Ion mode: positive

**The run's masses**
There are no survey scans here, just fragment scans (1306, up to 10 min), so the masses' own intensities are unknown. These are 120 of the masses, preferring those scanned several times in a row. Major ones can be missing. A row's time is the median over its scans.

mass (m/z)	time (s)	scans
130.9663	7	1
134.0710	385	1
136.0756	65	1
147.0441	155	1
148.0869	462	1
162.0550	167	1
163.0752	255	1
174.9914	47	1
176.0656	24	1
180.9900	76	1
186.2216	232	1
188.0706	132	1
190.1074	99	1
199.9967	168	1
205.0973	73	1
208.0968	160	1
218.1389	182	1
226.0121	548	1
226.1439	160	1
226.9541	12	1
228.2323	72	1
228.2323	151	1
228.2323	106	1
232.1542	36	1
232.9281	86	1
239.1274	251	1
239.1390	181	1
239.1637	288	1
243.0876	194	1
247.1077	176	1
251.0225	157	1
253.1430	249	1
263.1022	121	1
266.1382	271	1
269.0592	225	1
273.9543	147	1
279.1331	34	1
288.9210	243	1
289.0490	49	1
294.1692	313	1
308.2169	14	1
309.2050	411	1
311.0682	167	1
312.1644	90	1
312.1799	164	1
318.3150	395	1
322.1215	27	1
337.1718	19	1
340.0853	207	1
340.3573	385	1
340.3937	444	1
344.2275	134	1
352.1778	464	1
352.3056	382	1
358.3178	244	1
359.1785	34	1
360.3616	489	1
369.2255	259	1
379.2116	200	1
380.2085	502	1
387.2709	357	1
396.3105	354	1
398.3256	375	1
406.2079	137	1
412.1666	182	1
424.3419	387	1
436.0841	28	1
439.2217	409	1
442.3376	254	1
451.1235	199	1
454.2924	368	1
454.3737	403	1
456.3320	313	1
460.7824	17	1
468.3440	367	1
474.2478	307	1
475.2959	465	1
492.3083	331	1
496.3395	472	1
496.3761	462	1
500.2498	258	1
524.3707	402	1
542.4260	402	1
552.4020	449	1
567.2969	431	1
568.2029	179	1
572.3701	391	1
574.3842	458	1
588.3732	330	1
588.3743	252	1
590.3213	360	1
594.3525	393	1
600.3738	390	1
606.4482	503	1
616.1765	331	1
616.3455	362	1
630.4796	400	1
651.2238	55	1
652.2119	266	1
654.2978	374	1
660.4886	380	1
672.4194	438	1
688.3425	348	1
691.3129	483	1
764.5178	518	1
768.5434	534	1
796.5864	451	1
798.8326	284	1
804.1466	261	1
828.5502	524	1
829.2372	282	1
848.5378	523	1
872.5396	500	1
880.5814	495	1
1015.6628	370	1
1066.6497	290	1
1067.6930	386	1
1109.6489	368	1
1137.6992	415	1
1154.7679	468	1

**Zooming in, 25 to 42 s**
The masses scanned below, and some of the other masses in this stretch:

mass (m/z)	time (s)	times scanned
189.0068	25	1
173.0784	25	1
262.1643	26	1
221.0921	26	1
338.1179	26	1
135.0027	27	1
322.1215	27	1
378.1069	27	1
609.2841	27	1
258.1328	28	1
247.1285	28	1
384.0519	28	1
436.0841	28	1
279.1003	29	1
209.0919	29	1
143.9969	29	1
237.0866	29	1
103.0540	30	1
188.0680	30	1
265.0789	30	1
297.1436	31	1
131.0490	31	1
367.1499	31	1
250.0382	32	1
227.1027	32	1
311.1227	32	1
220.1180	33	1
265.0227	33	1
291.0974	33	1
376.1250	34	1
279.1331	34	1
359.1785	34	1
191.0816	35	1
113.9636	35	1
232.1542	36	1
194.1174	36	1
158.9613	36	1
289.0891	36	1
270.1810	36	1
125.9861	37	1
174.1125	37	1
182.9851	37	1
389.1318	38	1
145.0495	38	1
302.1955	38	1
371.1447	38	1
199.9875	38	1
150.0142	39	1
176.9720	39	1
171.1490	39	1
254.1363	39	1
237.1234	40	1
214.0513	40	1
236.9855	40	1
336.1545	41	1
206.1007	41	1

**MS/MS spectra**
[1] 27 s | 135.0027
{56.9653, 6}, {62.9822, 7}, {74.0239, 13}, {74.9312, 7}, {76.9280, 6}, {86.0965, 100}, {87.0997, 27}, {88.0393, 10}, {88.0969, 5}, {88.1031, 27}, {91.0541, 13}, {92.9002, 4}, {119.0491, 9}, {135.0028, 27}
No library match. No confident formula.

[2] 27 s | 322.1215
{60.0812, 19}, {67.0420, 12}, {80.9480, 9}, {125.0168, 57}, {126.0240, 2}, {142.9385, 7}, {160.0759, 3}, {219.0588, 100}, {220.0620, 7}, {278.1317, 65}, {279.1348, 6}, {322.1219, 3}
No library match. Tentative formulas, best first: C15H20N3O3S+, score 0.86. If right, neutral C15H19N3O3S, [M+H]+. Under C15H20N3O3S+: assigned ions: 278.1317 C14H20N3OS+, 219.0588 C11H11N2OS+, 125.0168 C5H5N2S+, 60.0812 C3H10N+. Losses from the precursor: CO2 to 278.1317.

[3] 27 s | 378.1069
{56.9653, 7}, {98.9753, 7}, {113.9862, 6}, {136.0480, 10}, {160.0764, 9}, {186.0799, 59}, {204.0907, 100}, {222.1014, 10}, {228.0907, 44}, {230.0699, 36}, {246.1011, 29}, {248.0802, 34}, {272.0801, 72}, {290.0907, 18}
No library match. No confident formula.

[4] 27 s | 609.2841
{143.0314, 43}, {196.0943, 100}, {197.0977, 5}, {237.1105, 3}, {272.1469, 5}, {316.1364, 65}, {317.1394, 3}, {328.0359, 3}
Ion formula probably C24H46N2NaO14+. Likely class: Carboxylic acids and derivatives.
Fragment ions: 316.1364 C12H23NNaO7+; 272.1469 C11H23NNaO5+; 196.0943 C8H15NNaO3+; 143.0314 C4H8NaO4+

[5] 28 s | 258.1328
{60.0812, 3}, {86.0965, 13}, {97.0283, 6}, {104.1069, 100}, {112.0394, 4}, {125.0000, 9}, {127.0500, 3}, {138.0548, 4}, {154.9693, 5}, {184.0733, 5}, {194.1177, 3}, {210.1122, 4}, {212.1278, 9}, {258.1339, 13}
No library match. Tentative formulas, best first: C12H20NO5+, score 0.41. Small ions: 104.1069 C5H14NO+, 97.0283 C5H5O2+, 86.0965 C5H12N+.

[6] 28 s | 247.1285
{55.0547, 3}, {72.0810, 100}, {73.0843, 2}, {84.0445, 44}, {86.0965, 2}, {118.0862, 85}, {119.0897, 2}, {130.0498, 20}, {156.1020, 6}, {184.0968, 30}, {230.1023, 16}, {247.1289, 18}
Likely gamma-glutamylvaline, CC(C)C(NC(=O)CCC(N)C(=O)O)C(=O)O (C10H18N2O5, [M+H]+).
Fragment ions: 247.1289 precursor; 230.1023 C10H16NO5+ (loss of NH3); 184.0968 C9H14NO3+ (loss of CH5NO2); 156.1020 C8H14NO2+ (loss of C2H5NO3); 130.0498 C5H8NO3+ (piece *C(=O)CCC(N)C(=O)O); 118.0862 C5H12NO2+ (piece *NC(C(=O)O)C(C)C); 84.0445 C4H6NO+; 72.0810 C4H10N+ valine immonium
Candidates for C10H18N2O5 [M+H]+, with the chance of each: gamma-glutamylvaline, CC(C)C(NC(=O)CCC(N)C(=O)O)C(=O)O, p=0.71; 2-amino-5-[[(1S)-1-carboxybutyl]amino]-5-oxopentanoic acid, CCCC(NC(=O)CCC(N)C(=O)O)C(=O)O, p=0.04; other, p=0.25

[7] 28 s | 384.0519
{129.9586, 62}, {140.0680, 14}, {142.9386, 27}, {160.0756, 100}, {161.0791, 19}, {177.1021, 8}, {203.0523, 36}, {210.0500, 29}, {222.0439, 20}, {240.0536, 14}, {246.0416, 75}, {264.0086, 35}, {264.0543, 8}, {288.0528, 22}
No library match. No confident formula.

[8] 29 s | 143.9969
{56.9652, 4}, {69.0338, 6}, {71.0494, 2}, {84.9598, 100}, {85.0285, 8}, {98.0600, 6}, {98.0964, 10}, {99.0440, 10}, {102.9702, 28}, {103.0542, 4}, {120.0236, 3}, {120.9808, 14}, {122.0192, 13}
Reads as inorganic or metal-containing ion.

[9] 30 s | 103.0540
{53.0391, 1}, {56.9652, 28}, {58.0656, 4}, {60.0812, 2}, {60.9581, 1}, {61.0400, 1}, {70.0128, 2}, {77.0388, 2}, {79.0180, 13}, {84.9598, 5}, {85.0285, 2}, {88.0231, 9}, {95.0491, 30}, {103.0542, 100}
Ion formula probably C8H7+. Possibly formed in the source.

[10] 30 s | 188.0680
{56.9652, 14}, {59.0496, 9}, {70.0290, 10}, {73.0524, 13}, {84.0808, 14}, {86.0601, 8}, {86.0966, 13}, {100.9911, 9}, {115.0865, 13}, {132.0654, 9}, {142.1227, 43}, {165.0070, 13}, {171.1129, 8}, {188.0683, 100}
The ion is C9H11NNaO2+. This ion alone may not settle the call.

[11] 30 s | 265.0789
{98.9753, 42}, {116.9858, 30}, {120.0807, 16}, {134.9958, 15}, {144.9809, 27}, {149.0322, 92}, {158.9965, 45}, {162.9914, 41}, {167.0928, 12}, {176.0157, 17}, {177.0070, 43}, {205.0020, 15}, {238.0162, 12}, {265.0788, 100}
Likely Thymidine, Cc1cn(C2CC(O)C(CO)O2)c(=O)[nH]c1=O (C10H14N2O5, [M+Na]+).

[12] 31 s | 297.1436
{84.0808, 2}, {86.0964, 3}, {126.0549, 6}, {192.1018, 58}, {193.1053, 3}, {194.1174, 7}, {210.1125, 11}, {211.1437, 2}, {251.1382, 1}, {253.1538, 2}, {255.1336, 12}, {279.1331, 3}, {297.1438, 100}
Ion C14H21N2O5+, likely [M+H]+ of C14H20N2O5; structure open. Likely class: Carboxylic acids and derivatives.
Fragment ions: 297.1438 precursor; 279.1331 C14H19N2O4+ (loss of H2O); 255.1336 C12H19N2O4+ (loss of C2H2O); 210.1125 C11H16NO3+ (loss of C3H5NO2); 194.1174 C11H16NO2+; 192.1018 C11H14NO2+; 126.0549 C6H8NO2+; 86.0964 C5H12N+
Candidates for C14H20N2O5 [M+H]+, with the chance of each: CC(=O)NC(CCCCn1cc(O)c(=O)cc1C)C(=O)O (in silico), p=0.10; CC(=O)NC(CCCCn1ccc(=O)c(O)c1C)C(=O)O (in silico), p=0.05; CC(=O)NC(CCCCNCC(=O)c1ccco1)C(=O)O (in silico), p=0.03; other, p=0.82

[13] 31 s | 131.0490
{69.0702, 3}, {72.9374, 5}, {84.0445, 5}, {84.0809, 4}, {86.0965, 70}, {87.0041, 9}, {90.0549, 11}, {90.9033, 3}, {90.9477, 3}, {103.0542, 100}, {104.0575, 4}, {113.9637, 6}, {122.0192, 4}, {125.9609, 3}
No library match. No confident formula. Losses from the precursor: CO to 103.0542. Small ions: 103.0542 C8H7+.

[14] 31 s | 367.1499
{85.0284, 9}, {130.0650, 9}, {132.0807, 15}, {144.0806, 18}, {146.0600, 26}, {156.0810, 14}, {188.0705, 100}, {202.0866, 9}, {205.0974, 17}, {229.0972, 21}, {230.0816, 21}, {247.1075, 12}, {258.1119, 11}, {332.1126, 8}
Tentatively Tryptophan 2-C-mannoside, NC(Cc1c(C2OC(CO)C(O)C(O)C2O)[nH]c2ccccc12)C(=O)O (C17H22N2O7, [M+H]+).
Fragment ions: 332.1126 C17H18NO6+ (loss of H2O + NH3); 258.1119 C15H16NO3+; 247.1075 C13H15N2O3+; 230.0816 C13H12NO3+; 229.0972 C13H13N2O2+; 205.0974 C11H13N2O2+; 202.0866 C12H12NO2+; 188.0705 C11H10NO2+; 156.0810 C11H10N+; 146.0600 C9H8NO+; 144.0806 C10H10N+; 132.0807 C9H10N+; 130.0650 C9H8N+; 85.0284 C4H5O2+
Candidates for C17H22N2O7 [M+H]+, with the chance of each: Tryptophan 2-C-mannoside, NC(Cc1c(C2OC(CO)C(O)C(O)C2O)[nH]c2ccccc12)C(=O)O, p=0.52; 1-beta-D-Glucopyranosyl-L-tryptophan, NC(Cc1cn(C2OC(CO)C(O)C(O)C2O)c2ccccc12)C(=O)O, p=0.17; other, p=0.31

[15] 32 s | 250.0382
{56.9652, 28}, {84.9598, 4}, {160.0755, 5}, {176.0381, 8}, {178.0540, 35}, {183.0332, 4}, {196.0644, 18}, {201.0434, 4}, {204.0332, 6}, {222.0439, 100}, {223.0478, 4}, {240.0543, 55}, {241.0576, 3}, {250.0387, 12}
Likely calcium adduct ion: CaC10H12NO4+.

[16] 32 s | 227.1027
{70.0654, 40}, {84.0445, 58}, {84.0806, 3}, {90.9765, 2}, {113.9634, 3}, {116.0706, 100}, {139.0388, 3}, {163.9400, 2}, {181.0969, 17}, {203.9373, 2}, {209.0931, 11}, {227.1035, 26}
C10H14N2O4, seen as [M+H]+. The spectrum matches PyroGlu-Pro, O=C1CCC(C(=O)N2CCCC2C(=O)O)N1 (MSI level 2). Class: Carboxylic acids and derivatives.
Fragment ions: 227.1035 precursor; 209.0931 C10H13N2O3+ (loss of H2O); 181.0969 C9H13N2O2+ (loss of CH2O2); 139.0388 C7H7O3+ (loss of C3H8N2O); 116.0706 C5H10NO2+; 84.0806 C5H10N+; 84.0445 C4H6NO+ (piece *C1CCC(=O)N1); 70.0654 C4H8N+ pyrrolinium (proline/pyrrolidine immonium)

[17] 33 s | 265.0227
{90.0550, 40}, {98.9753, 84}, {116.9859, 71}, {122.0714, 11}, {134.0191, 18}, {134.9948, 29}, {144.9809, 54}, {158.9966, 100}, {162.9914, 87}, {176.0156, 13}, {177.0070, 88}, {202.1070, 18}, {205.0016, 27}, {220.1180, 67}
Likely calcium adduct ion: CaC7H13O8+. This scan alone may not settle the call.

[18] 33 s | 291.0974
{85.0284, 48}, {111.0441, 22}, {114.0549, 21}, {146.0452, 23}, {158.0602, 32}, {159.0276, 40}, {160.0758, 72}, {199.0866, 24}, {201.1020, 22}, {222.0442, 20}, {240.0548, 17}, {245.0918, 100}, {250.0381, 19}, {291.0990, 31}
Ion C14H15N2O5+, likely [M+H]+ of C14H14N2O5; structure open.
Fragment ions: 291.0990 precursor; 245.0918 C13H13N2O3+ (loss of CH2O2); 201.1020 C12H13N2O+ (loss of C2H2O4); 199.0866 C12H11N2O+ (loss of C2H4O4); 160.0758 C10H10NO+; 158.0602 C10H8NO+; 146.0452 C5H8NO4+; 114.0549 C5H8NO2+; 111.0441 C6H7O2+; 85.0284 C4H5O2+
Candidates for C14H14N2O5 [M+H]+, with the chance of each: Indole-3-acetyl-L-aspartic acid, O=C(O)CC(NC(=O)Cc1c[nH]c2ccccc12)C(=O)O, p=0.09; CC1(C(=O)O)NC(C(=O)O)CC12C(=O)Nc1ccccc12 (in silico), p=0.05; other, p=0.86

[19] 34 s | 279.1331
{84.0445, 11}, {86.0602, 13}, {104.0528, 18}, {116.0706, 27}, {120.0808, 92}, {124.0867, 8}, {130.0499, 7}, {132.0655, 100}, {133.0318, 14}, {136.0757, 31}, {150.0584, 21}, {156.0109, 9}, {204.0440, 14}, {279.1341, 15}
[M+H]+ of C14H18N2O4; a weak lead is NC(Cc1ccccc1)C(=O)N1CC(O)CC1C(=O)O or something close to it. Likely class: Carboxylic acids and derivatives.
Fragment ions: 279.1341 precursor; 136.0757 C8H10NO+; 132.0655 C5H10NO3+; 130.0499 C5H8NO3+; 120.0808 C8H10N+; 116.0706 C5H10NO2+; 86.0602 C4H8NO+; 84.0445 C4H6NO+

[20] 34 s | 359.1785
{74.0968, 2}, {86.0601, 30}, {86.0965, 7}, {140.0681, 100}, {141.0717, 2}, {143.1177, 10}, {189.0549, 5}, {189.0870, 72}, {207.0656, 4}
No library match. Tentative formulas, best first: C14H28N2NaO7+, score 0.12. Small ions: 143.1177 C7H15N2O+, 86.0965 C5H12N+, 86.0601 C4H8NO+.

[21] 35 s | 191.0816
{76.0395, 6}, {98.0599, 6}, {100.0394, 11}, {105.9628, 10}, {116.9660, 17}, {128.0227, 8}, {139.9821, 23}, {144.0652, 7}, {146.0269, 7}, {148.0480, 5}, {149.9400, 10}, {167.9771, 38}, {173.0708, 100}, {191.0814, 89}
Ion formula probably C10H11N2O2+.
Fragment ions: 191.0814 precursor; 173.0708 C10H9N2O+ (loss of H2O); 100.0394 C4H6NO2+ (loss of C6H5N); 98.0599 C5H8NO+ (loss of C5H3NO); 76.0395 C2H6NO2+

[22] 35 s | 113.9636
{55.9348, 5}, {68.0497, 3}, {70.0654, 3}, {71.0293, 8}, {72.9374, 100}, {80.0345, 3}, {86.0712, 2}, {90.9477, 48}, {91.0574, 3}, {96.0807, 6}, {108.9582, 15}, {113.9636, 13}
Likely iron adduct ion: FeC2H4NO+.

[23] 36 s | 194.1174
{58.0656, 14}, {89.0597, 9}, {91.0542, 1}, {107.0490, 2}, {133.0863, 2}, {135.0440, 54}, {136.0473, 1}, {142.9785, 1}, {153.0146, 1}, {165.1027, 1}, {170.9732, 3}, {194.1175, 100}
Tentatively (4-carboxyphenyl)methyl-trimethylazanium, C[N+](C)(C)Cc1ccc(C(=O)O)cc1 (C11H16NO2, [M]+).
Fragment ions: 194.1175 precursor; 135.0440 C8H7O2+ (loss of C3H9N); 107.0490 C7H7O+ (loss of C4H9NO); 58.0656 C3H8N+
Candidates for C11H16NO2 [M]+, with the chance of each: (4-carboxyphenyl)methyl-trimethylazanium, C[N+](C)(C)Cc1ccc(C(=O)O)cc1, p=0.56; (3-carboxyphenyl)methyl-trimethylazanium, C[N+](C)(C)Cc1cccc(C(=O)O)c1, p=0.06; other, p=0.38

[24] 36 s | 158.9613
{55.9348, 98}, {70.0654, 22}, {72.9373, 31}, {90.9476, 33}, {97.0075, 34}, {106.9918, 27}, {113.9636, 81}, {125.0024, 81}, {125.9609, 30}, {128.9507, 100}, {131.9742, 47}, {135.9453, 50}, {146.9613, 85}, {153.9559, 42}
Reads as salt cluster ion.

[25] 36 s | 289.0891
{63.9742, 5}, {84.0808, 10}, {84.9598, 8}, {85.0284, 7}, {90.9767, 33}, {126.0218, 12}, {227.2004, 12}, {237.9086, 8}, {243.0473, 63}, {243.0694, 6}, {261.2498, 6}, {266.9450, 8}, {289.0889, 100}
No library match. No confident formula. Losses from the precursor: C2H6O to 243.0473. Small ions: 85.0284 C4H5O2+, 84.0808 C5H10N+.

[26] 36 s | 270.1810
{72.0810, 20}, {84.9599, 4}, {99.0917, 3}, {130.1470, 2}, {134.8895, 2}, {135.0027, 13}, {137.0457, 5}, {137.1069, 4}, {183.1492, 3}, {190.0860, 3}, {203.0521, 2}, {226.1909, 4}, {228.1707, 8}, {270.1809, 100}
Ion formula probably C13H24N3O3+. This ion alone may not settle the call.
Fragment ions: 270.1809 precursor; 228.1707 C11H22N3O2+ (loss of C2H2O); 226.1909 C12H24N3O+ (loss of CO2); 183.1492 C10H19N2O+ (loss of C3H5NO2); 137.1069 C8H13N2+; 99.0917 C5H11N2+; 72.0810 C4H10N+

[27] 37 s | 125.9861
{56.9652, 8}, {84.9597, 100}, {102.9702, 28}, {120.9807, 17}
Likely calcium adduct ion: CaC3H4NO2+.

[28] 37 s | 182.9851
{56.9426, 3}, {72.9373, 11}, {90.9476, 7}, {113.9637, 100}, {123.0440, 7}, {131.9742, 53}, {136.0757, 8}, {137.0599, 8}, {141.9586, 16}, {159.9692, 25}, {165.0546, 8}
Reads as inorganic or metal-containing ion.

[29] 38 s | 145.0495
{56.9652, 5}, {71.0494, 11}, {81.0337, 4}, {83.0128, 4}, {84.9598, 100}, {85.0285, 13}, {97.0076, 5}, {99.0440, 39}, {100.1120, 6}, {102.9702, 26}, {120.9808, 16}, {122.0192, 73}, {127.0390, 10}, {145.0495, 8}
Ion formula probably C6H9O4+. Much of the strong signal is not assigned to this ion.

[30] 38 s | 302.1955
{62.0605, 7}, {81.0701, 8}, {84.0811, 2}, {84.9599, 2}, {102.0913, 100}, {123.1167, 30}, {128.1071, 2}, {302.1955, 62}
Tentatively CC1(C)CC(OC(=O)CCC(=O)O)CC(C)(C)N1CCO (C15H27NO5, [M+H]+).
Fragment ions: 302.1955 precursor; 123.1167 C9H15+; 102.0913 C5H12NO+; 81.0701 C6H9+; 62.0605 C2H8NO+
Candidates for C15H27NO5 [M+H]+, with the chance of each: CC1(C)CC(OC(=O)CCC(=O)O)CC(C)(C)N1CCO, p=0.65; CC1(C)CC(O)CC(C)(C)N1CCOC(=O)CCC(=O)O, p=0.05; CCON1C(C)(C)CC(OC(=O)CCC(=O)O)CC1(C)C, p=0.04; CC(O)N1C(C)(C)CC(OC(=O)CCC(=O)O)CC1(C)C, p=0.03; other, p=0.23

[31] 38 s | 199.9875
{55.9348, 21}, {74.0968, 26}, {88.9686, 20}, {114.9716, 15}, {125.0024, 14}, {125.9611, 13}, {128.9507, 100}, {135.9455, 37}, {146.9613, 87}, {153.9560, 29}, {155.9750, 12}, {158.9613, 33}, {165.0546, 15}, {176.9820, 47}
Reads as inorganic or metal-containing ion.

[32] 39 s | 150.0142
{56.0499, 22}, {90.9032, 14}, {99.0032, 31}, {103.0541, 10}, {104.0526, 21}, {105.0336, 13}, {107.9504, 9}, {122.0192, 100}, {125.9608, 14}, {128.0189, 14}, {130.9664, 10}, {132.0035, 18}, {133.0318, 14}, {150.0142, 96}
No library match. No confident formula. Losses from the precursor: H2O to 132.0035, CO to 122.0192.

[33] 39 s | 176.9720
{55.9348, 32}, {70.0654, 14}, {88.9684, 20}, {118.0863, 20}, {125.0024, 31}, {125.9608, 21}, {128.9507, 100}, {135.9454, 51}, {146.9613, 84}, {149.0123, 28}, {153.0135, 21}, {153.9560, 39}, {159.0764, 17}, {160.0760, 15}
Reads as inorganic or metal-containing ion.

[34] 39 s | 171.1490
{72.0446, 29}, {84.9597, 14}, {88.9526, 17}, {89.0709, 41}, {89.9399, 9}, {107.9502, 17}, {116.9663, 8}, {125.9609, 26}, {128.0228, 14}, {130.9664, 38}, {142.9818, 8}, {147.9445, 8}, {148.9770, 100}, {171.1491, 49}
Ion formula probably C9H19N2O+. Much of the strong signal is not assigned to this ion.

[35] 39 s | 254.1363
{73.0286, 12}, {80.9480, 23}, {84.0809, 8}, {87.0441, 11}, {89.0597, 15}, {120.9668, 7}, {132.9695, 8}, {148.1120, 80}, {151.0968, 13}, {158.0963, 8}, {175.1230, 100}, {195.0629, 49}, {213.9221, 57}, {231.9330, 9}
The ion is C11H21NNaO4+. This scan alone may not settle the call.

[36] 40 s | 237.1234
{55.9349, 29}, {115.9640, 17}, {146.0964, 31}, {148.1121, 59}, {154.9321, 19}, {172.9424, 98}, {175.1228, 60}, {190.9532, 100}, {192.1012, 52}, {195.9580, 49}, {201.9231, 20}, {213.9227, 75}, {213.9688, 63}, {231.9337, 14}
The ion is C12H17N2O3+. This scan alone may not settle the call. Much of the strong signal is not assigned to this ion.

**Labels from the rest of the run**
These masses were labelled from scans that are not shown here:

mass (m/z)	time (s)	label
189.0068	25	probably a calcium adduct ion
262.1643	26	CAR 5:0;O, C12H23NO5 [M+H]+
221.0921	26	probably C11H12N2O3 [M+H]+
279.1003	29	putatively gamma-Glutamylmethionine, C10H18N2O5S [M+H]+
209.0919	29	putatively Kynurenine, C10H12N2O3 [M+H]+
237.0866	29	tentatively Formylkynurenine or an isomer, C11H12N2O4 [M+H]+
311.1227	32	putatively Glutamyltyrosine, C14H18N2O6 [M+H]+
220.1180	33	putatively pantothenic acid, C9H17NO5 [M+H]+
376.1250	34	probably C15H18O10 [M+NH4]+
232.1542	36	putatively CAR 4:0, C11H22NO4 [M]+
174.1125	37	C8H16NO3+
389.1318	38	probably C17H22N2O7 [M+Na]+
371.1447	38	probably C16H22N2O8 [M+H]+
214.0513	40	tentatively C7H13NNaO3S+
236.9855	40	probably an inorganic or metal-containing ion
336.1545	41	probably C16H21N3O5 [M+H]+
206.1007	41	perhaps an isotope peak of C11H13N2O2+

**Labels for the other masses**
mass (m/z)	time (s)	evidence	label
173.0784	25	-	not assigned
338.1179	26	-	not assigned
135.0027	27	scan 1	not assigned
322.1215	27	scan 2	not assigned
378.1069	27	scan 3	not assigned
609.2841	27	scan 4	tentatively C24H46N2NaO14+
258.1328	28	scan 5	not assigned
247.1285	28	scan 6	likely gamma-glutamylvaline, C10H18N2O5 [M+H]+
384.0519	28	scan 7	not assigned
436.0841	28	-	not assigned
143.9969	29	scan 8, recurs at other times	probably an inorganic or metal-containing ion (perhaps background, or a peak's tail)
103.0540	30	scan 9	tentatively C8H7+
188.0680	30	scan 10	probably C9H11NNaO2+
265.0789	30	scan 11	likely Thymidine, C10H14N2O5 [M+Na]+
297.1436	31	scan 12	probably C14H20N2O5 [M+H]+
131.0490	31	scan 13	not assigned
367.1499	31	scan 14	tentatively Tryptophan 2-C-mannoside, C17H22N2O7 [M+H]+
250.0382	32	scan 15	probably a calcium adduct ion
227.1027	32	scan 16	putatively PyroGlu-Pro, C10H14N2O4 [M+H]+
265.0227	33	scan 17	probably a calcium adduct ion
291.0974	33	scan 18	probably C14H14N2O5 [M+H]+
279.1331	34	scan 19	tentatively NC(Cc1ccccc1)C(=O)N1CC(O)CC1C(=O)O or an isomer, C14H18N2O4 [M+H]+
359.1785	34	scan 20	not assigned
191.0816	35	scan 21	tentatively C10H11N2O2+
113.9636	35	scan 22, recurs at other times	probably an iron adduct ion (perhaps background, or a peak's tail)
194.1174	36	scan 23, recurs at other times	tentatively (4-carboxyphenyl)methyl-trimethylazanium, C11H16NO2 [M]+, usually a lab contaminant (perhaps background, or a peak's tail)
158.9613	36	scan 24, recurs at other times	probably a salt cluster ion (perhaps background, or a peak's tail)
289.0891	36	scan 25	not assigned
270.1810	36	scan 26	tentatively C13H24N3O3+
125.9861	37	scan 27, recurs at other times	probably a calcium adduct ion (perhaps background, or a peak's tail)
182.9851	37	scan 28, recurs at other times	probably an inorganic or metal-containing ion (perhaps background, or a peak's tail)
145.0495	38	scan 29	tentatively C6H9O4+ (the spectrum may be mixed)
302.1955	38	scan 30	tentatively CC1(C)CC(OC(=O)CCC(=O)O)CC(C)(C)N1CCO, C15H27NO5 [M+H]+, usually a lab contaminant
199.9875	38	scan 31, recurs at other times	probably an inorganic or metal-containing ion (perhaps background, or a peak's tail)
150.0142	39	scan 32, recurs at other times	not assigned (perhaps background, or a peak's tail)
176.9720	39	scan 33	probably an inorganic or metal-containing ion
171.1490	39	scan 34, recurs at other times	tentatively C9H19N2O+ (the spectrum may be mixed) (perhaps background, or a peak's tail)
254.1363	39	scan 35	probably C11H21NNaO4+
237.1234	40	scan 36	probably C12H17N2O3+ (the spectrum may be mixed)